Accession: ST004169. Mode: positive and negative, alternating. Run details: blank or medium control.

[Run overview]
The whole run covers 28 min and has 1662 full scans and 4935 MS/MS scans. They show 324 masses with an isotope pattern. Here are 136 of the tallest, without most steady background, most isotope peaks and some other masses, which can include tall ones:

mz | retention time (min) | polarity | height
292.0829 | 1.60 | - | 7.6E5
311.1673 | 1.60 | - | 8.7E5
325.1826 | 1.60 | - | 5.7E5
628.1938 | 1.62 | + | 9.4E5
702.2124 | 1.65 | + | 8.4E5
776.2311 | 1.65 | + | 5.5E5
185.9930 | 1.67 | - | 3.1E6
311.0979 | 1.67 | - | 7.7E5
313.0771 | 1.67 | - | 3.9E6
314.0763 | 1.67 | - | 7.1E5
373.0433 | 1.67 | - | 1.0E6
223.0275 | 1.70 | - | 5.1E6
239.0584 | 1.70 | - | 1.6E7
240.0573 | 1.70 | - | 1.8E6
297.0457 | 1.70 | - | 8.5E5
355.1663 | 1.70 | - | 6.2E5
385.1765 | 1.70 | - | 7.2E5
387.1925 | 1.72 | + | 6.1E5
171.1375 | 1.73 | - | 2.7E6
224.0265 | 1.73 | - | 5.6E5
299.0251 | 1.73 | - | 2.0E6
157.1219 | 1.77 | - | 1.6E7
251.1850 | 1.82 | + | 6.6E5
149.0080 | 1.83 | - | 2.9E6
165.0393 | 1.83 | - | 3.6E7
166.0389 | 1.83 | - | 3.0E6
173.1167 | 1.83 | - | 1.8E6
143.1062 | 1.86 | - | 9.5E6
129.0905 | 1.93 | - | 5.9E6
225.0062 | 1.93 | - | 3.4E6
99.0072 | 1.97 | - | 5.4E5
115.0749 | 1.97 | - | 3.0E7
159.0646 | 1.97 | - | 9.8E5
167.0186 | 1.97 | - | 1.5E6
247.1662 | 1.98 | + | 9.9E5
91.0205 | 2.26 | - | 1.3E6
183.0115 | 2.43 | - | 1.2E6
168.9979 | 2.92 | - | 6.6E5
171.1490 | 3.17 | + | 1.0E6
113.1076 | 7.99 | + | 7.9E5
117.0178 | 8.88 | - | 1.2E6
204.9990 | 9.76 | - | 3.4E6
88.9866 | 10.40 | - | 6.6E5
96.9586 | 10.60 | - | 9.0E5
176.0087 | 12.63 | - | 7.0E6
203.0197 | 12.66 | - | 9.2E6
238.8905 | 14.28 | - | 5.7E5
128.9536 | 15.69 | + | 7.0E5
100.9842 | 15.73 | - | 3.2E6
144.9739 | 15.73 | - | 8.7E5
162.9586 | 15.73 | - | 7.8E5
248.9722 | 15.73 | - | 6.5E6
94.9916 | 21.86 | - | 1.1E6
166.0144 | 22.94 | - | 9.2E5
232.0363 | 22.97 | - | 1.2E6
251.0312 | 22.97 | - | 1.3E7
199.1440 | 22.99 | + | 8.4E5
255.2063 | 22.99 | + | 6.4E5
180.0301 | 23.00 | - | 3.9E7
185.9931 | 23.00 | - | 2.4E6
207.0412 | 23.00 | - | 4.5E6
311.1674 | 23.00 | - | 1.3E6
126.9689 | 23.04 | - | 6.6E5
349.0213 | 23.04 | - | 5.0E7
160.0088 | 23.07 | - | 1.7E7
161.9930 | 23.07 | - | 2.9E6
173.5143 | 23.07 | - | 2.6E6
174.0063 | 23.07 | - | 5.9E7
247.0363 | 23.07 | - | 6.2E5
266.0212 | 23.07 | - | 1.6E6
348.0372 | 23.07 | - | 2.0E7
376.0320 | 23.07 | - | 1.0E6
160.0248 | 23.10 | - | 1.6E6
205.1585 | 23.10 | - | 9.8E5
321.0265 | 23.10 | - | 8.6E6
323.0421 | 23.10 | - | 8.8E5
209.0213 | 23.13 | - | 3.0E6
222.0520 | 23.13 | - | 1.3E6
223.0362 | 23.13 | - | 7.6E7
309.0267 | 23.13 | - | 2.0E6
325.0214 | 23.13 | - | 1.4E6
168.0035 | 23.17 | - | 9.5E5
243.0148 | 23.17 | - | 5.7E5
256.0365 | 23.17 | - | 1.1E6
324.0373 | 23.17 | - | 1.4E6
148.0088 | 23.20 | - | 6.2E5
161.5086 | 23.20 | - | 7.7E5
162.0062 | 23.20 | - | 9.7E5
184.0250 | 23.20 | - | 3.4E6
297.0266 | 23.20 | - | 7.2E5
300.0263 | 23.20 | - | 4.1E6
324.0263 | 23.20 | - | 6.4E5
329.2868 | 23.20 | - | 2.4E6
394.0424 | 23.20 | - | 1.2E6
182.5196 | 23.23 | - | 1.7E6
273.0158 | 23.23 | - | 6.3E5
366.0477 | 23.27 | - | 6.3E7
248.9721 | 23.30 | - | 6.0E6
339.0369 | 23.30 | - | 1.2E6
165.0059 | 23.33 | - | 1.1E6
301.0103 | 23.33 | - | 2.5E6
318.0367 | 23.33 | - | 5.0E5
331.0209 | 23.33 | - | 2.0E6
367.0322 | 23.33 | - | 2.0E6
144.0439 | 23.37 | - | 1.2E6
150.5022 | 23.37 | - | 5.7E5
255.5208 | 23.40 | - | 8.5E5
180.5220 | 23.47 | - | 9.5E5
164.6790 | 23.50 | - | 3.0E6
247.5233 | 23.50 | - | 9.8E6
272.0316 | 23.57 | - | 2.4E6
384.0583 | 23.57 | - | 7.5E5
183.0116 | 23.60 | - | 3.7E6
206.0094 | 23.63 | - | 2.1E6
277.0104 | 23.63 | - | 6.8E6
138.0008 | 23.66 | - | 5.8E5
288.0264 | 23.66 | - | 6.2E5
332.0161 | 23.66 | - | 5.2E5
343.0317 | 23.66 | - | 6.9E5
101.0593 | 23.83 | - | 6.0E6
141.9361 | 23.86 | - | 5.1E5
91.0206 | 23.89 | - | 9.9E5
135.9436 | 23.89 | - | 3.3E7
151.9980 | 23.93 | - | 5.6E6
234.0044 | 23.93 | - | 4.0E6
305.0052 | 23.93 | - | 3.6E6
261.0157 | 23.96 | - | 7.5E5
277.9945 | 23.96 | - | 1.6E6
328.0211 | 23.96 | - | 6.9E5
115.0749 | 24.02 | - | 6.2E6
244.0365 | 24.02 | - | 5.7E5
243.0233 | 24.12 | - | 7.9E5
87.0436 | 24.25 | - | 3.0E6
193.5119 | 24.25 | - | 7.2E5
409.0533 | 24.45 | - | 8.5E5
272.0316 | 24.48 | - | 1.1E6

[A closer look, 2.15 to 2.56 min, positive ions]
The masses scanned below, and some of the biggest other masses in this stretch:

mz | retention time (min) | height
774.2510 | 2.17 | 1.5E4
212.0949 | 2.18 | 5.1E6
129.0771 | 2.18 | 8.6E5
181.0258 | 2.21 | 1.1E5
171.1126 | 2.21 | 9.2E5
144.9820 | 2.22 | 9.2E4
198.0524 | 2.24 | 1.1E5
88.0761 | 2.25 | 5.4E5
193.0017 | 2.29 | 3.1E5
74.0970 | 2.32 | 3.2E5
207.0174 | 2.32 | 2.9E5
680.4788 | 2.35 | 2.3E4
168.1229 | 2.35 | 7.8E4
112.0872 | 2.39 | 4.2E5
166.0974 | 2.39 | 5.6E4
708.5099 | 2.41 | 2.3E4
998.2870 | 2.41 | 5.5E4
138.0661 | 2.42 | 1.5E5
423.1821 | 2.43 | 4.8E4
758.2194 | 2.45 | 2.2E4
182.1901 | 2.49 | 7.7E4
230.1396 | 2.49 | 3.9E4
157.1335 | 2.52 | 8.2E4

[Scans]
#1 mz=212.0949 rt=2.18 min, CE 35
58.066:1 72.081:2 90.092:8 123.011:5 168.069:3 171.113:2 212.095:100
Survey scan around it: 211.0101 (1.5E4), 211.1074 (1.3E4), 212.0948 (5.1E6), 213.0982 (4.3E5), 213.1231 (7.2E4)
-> Composition C7H18NO4S+; not identified further. Confidence 1.00. Class: Organic sulfonic acids and derivatives.
Annotated peaks:
212.095 precursor
168.069 C5H14NO3S+
123.011 C3H7O3S+
90.092 C4H12NO+
72.081 C4H10N+
58.066 C3H8N+

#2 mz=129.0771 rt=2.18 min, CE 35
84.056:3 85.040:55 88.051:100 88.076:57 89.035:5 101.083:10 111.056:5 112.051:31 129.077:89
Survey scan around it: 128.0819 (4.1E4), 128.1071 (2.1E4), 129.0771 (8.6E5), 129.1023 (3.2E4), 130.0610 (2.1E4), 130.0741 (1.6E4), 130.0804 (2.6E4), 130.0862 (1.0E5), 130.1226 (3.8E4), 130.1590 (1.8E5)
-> Composition C4H9N4O+; not identified further. Confidence 0.96. Class: Carboxylic acids and derivatives.
Annotated peaks:
129.077 precursor
112.051 C4H6N3O+
85.040 C3H5N2O+

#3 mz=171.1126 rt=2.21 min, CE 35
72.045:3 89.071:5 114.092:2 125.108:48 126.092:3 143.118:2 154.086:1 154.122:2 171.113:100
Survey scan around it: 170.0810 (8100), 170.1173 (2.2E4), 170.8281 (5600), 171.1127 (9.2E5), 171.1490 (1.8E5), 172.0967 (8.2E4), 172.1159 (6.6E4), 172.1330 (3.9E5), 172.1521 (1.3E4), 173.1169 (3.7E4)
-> Composition C8H15N2O2+; not identified further. Confidence 0.99.
Annotated peaks:
171.113 precursor
143.118 C7H15N2O+
126.092 C7H12NO+
125.108 C7H13N2+
89.071 C3H9N2O+
72.045 C3H6NO+
Structure candidates for C8H14N2O2 [M+H]+, most likely first:
2-methyl-5-propan-2-yl-2,5-dihydropyrazine-3,6-diol, CC1N=C(O)C(C(C)C)N=C1O: 0.08
1,5-diazecane-2,6-dione, O=C1CCCCNC(=O)CCN1: 0.05
something else: 0.87

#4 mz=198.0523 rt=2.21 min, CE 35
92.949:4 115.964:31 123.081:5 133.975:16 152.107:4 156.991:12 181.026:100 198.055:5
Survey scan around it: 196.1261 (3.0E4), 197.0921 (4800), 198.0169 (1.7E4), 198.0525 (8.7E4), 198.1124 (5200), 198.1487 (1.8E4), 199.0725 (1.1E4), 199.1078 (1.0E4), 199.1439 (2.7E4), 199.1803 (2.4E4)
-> Best ion formula, uncertain: C5H13NO5P+. This spectrum alone may not be enough to confirm it. Confidence 0.80.
Annotated peaks:
198.055 precursor
181.026 C5H10O5P+
Structure candidates for C5H9O5P [M+NH4]+, most likely first:
O=P12OCC(CO)(CO1)CO2: 0.20
something else: 0.80

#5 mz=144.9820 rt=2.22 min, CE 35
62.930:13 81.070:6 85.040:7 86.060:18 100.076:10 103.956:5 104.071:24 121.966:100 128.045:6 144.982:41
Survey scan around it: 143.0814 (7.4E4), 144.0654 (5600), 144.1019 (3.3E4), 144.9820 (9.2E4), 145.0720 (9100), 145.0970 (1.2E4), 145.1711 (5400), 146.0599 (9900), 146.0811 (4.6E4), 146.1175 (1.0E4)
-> Reads as inorganic or metal-containing ion. Confidence 0.80.

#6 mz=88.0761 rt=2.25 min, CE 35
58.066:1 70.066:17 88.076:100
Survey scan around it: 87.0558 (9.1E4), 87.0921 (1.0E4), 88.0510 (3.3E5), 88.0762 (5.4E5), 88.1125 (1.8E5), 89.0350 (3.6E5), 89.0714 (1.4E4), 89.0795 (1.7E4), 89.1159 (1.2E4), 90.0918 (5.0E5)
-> Composition C4H10NO+; not identified further. A better scan would help confirm this. Confidence 0.98. The spectrum may be mixed.
Annotated peaks:
88.076 precursor
70.066 C4H8N+
Structure candidates for C4H9NO [M+H]+, most likely first:
2-(1-Aziridinyl)ethanol, OCCN1CC1: 0.09
(1-methylaziridin-2-yl)methanol, CN1CC1CO: 0.04
3-aminobut-3-en-2-ol, C=C(N)C(C)O: 0.03
2-(methylamino)prop-2-en-1-ol, C=C(CO)NC: 0.03
something else: 0.81

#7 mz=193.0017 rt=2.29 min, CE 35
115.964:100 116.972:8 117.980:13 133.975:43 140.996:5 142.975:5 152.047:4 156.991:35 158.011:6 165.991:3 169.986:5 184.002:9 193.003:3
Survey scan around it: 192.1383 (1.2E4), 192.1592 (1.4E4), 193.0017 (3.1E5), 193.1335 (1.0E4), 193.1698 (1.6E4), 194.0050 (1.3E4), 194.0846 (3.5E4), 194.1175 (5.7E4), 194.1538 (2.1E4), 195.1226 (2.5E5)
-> Reads as inorganic or metal-containing ion. Confidence 0.80.

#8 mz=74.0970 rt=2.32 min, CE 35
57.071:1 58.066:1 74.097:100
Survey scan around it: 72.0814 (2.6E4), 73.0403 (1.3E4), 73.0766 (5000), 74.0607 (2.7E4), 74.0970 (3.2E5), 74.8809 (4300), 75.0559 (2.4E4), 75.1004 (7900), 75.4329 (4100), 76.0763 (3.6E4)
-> Ion C4H12N+, likely [M+H]+ of C4H11N; structure open. Confidence 0.93. Class: Organonitrogen compounds.
Annotated peaks:
74.097 precursor
58.066 C3H8N+
57.071 C4H9+
Structure candidates for C4H11N [M+H]+, most likely first:
N-Butylamine, CCCCN: 0.18
Diethylamine, CCNCC: 0.17
Sec-Butylamine, CCC(C)N: 0.14
Isobutylamine, CC(C)CN: 0.03
N,N-Dimethylethylamine, CCN(C)C: 0.03
something else: 0.45

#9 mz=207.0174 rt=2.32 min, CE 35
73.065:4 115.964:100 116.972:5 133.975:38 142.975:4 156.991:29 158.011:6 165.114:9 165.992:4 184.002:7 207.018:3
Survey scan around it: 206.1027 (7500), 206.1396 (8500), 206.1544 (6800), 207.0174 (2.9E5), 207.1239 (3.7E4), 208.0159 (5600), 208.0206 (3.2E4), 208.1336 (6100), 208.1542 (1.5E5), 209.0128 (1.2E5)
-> Reads as inorganic or metal-containing ion. Confidence 0.80.

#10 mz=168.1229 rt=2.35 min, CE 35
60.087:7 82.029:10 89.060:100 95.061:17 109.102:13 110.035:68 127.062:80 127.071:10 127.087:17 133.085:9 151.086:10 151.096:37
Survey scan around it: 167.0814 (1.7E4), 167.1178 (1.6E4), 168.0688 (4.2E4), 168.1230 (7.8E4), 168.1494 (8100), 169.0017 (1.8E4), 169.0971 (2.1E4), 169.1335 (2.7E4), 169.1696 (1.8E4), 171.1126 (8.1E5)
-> Ion C6H18NO4+, likely [M+NH4]+ of C6H14O4; structure open.

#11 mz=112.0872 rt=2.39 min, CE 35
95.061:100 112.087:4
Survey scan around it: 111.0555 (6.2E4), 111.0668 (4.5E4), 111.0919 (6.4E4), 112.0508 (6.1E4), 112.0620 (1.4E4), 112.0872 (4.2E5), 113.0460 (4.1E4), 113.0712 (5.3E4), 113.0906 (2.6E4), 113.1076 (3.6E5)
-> Best ion formula, uncertain: C5H10N3+. Another ion of the same compound would help confirm this. Confidence 0.84.
Annotated peaks:
112.087 precursor
95.061 C5H7N2+

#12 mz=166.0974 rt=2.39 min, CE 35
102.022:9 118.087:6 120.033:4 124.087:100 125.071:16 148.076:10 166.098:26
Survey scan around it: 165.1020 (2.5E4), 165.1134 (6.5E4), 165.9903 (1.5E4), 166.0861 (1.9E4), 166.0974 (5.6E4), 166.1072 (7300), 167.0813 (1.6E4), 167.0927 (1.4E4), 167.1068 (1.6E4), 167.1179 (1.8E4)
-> Ion C8H12N3O+, likely [M+H]+ of C8H11N3O; structure open. Confidence 0.96. Class: Organonitrogen compounds.
Annotated peaks:
166.098 precursor
125.071 C6H9N2O+
124.087 C6H10N3+
Structure candidates for C8H11N3O [M+H]+, most likely first:
N-(2,5-dimethylpyrimidin-4-yl)acetamide, CC(=O)Nc1nc(C)ncc1C (in silico): 0.08
N-(2,6-dimethylpyrimidin-4-yl)acetamide, CC(=O)Nc1cc(C)nc(C)n1 (in silico): 0.06
N-(4,6-dimethylpyrimidin-2-yl)acetamide, CC(=O)Nc1nc(C)cc(C)n1: 0.06
something else: 0.80

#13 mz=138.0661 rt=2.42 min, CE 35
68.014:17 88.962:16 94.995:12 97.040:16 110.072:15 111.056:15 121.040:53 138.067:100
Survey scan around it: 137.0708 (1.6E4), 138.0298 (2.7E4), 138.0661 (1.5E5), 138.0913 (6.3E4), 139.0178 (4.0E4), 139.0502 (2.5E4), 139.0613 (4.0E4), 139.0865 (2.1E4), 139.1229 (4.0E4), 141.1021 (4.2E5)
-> Ion C6H8N3O+, likely [M+H]+ of C6H7N3O; structure open. Confidence 0.82.
Annotated peaks:
138.067 precursor
121.040 C6H5N2O+
111.056 C5H7N2O+
110.072 C5H8N3+
97.040 C4H5N2O+
68.014 C3H2NO+

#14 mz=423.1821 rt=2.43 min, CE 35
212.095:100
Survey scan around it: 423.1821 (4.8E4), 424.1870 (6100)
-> Composition C14H35N2O8S2+; not identified further. Another ion of the same compound would help confirm this. Confidence 0.92.

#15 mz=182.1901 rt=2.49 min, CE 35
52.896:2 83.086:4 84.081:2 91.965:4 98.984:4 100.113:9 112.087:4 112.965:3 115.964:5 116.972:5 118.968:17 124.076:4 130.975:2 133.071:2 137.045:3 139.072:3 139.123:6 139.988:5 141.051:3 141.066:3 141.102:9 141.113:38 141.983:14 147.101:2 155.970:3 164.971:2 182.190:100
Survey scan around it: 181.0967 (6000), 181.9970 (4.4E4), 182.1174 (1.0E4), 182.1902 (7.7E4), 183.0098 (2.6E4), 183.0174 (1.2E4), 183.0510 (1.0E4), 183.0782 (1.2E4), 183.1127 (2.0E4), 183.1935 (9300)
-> Best ion formula, uncertain: C12H24N+.

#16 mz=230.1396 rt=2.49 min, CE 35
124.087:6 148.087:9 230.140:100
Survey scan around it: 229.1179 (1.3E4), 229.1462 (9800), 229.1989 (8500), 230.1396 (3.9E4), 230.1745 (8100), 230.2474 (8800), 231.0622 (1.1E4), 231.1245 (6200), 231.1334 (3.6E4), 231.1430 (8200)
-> Composition C12H16N5+; not identified further. Confidence 0.91.
Annotated peaks:
230.140 precursor
148.087 C8H10N3+
124.087 C6H10N3+

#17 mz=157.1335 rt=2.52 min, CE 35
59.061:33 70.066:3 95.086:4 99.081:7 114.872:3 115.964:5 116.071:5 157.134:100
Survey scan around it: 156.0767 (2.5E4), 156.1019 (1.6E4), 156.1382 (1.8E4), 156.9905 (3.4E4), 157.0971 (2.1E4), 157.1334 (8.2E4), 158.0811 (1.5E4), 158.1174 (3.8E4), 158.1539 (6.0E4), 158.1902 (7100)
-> Ion C8H17N2O+, likely [M+H]+ of C8H16N2O; structure open. Confidence 0.79.
Annotated peaks:
157.134 precursor
99.081 C6H11O+
95.086 C7H11+
70.066 C4H8N+
59.061 C2H7N2+

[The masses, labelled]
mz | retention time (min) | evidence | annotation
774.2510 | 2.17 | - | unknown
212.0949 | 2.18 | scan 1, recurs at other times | C7H18NO4S+ (perhaps background, or a peak's tail)
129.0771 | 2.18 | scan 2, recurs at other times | C4H9N4O+ (perhaps background, or a peak's tail)
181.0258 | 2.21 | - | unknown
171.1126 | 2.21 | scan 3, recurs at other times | C8H15N2O2+ (perhaps background, or a peak's tail)
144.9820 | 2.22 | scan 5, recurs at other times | probably an inorganic or metal-containing ion (perhaps background, or a peak's tail)
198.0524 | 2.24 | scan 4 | tentatively C5H13NO5P+
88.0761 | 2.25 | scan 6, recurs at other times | probably C4H10NO+ (the spectrum may be mixed) (perhaps background, or a peak's tail)
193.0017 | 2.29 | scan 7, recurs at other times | probably an inorganic or metal-containing ion (perhaps background, or a peak's tail)
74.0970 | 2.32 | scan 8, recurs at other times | probably C4H11N [M+H]+ (perhaps background, or a peak's tail)
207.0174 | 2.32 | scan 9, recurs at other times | probably an inorganic or metal-containing ion (perhaps background, or a peak's tail)
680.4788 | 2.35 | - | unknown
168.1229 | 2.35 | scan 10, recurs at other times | probably C6H14O4 [M+NH4]+ (perhaps background, or a peak's tail)
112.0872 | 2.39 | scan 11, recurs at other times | tentatively C5H10N3+ (perhaps background, or a peak's tail)
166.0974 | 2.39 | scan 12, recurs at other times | probably C8H11N3O [M+H]+ (perhaps background, or a peak's tail)
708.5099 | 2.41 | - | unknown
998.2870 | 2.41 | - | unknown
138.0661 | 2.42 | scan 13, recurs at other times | probably C6H7N3O [M+H]+ (perhaps background, or a peak's tail)
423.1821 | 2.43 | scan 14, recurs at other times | probably C14H35N2O8S2+ (perhaps background, or a peak's tail)
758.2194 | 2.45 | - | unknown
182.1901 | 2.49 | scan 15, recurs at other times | tentatively C12H24N+ (perhaps background, or a peak's tail)
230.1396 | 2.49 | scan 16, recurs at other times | C12H16N5+ (perhaps background, or a peak's tail)
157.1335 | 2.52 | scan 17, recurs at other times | probably C8H16N2O [M+H]+ (perhaps background, or a peak's tail)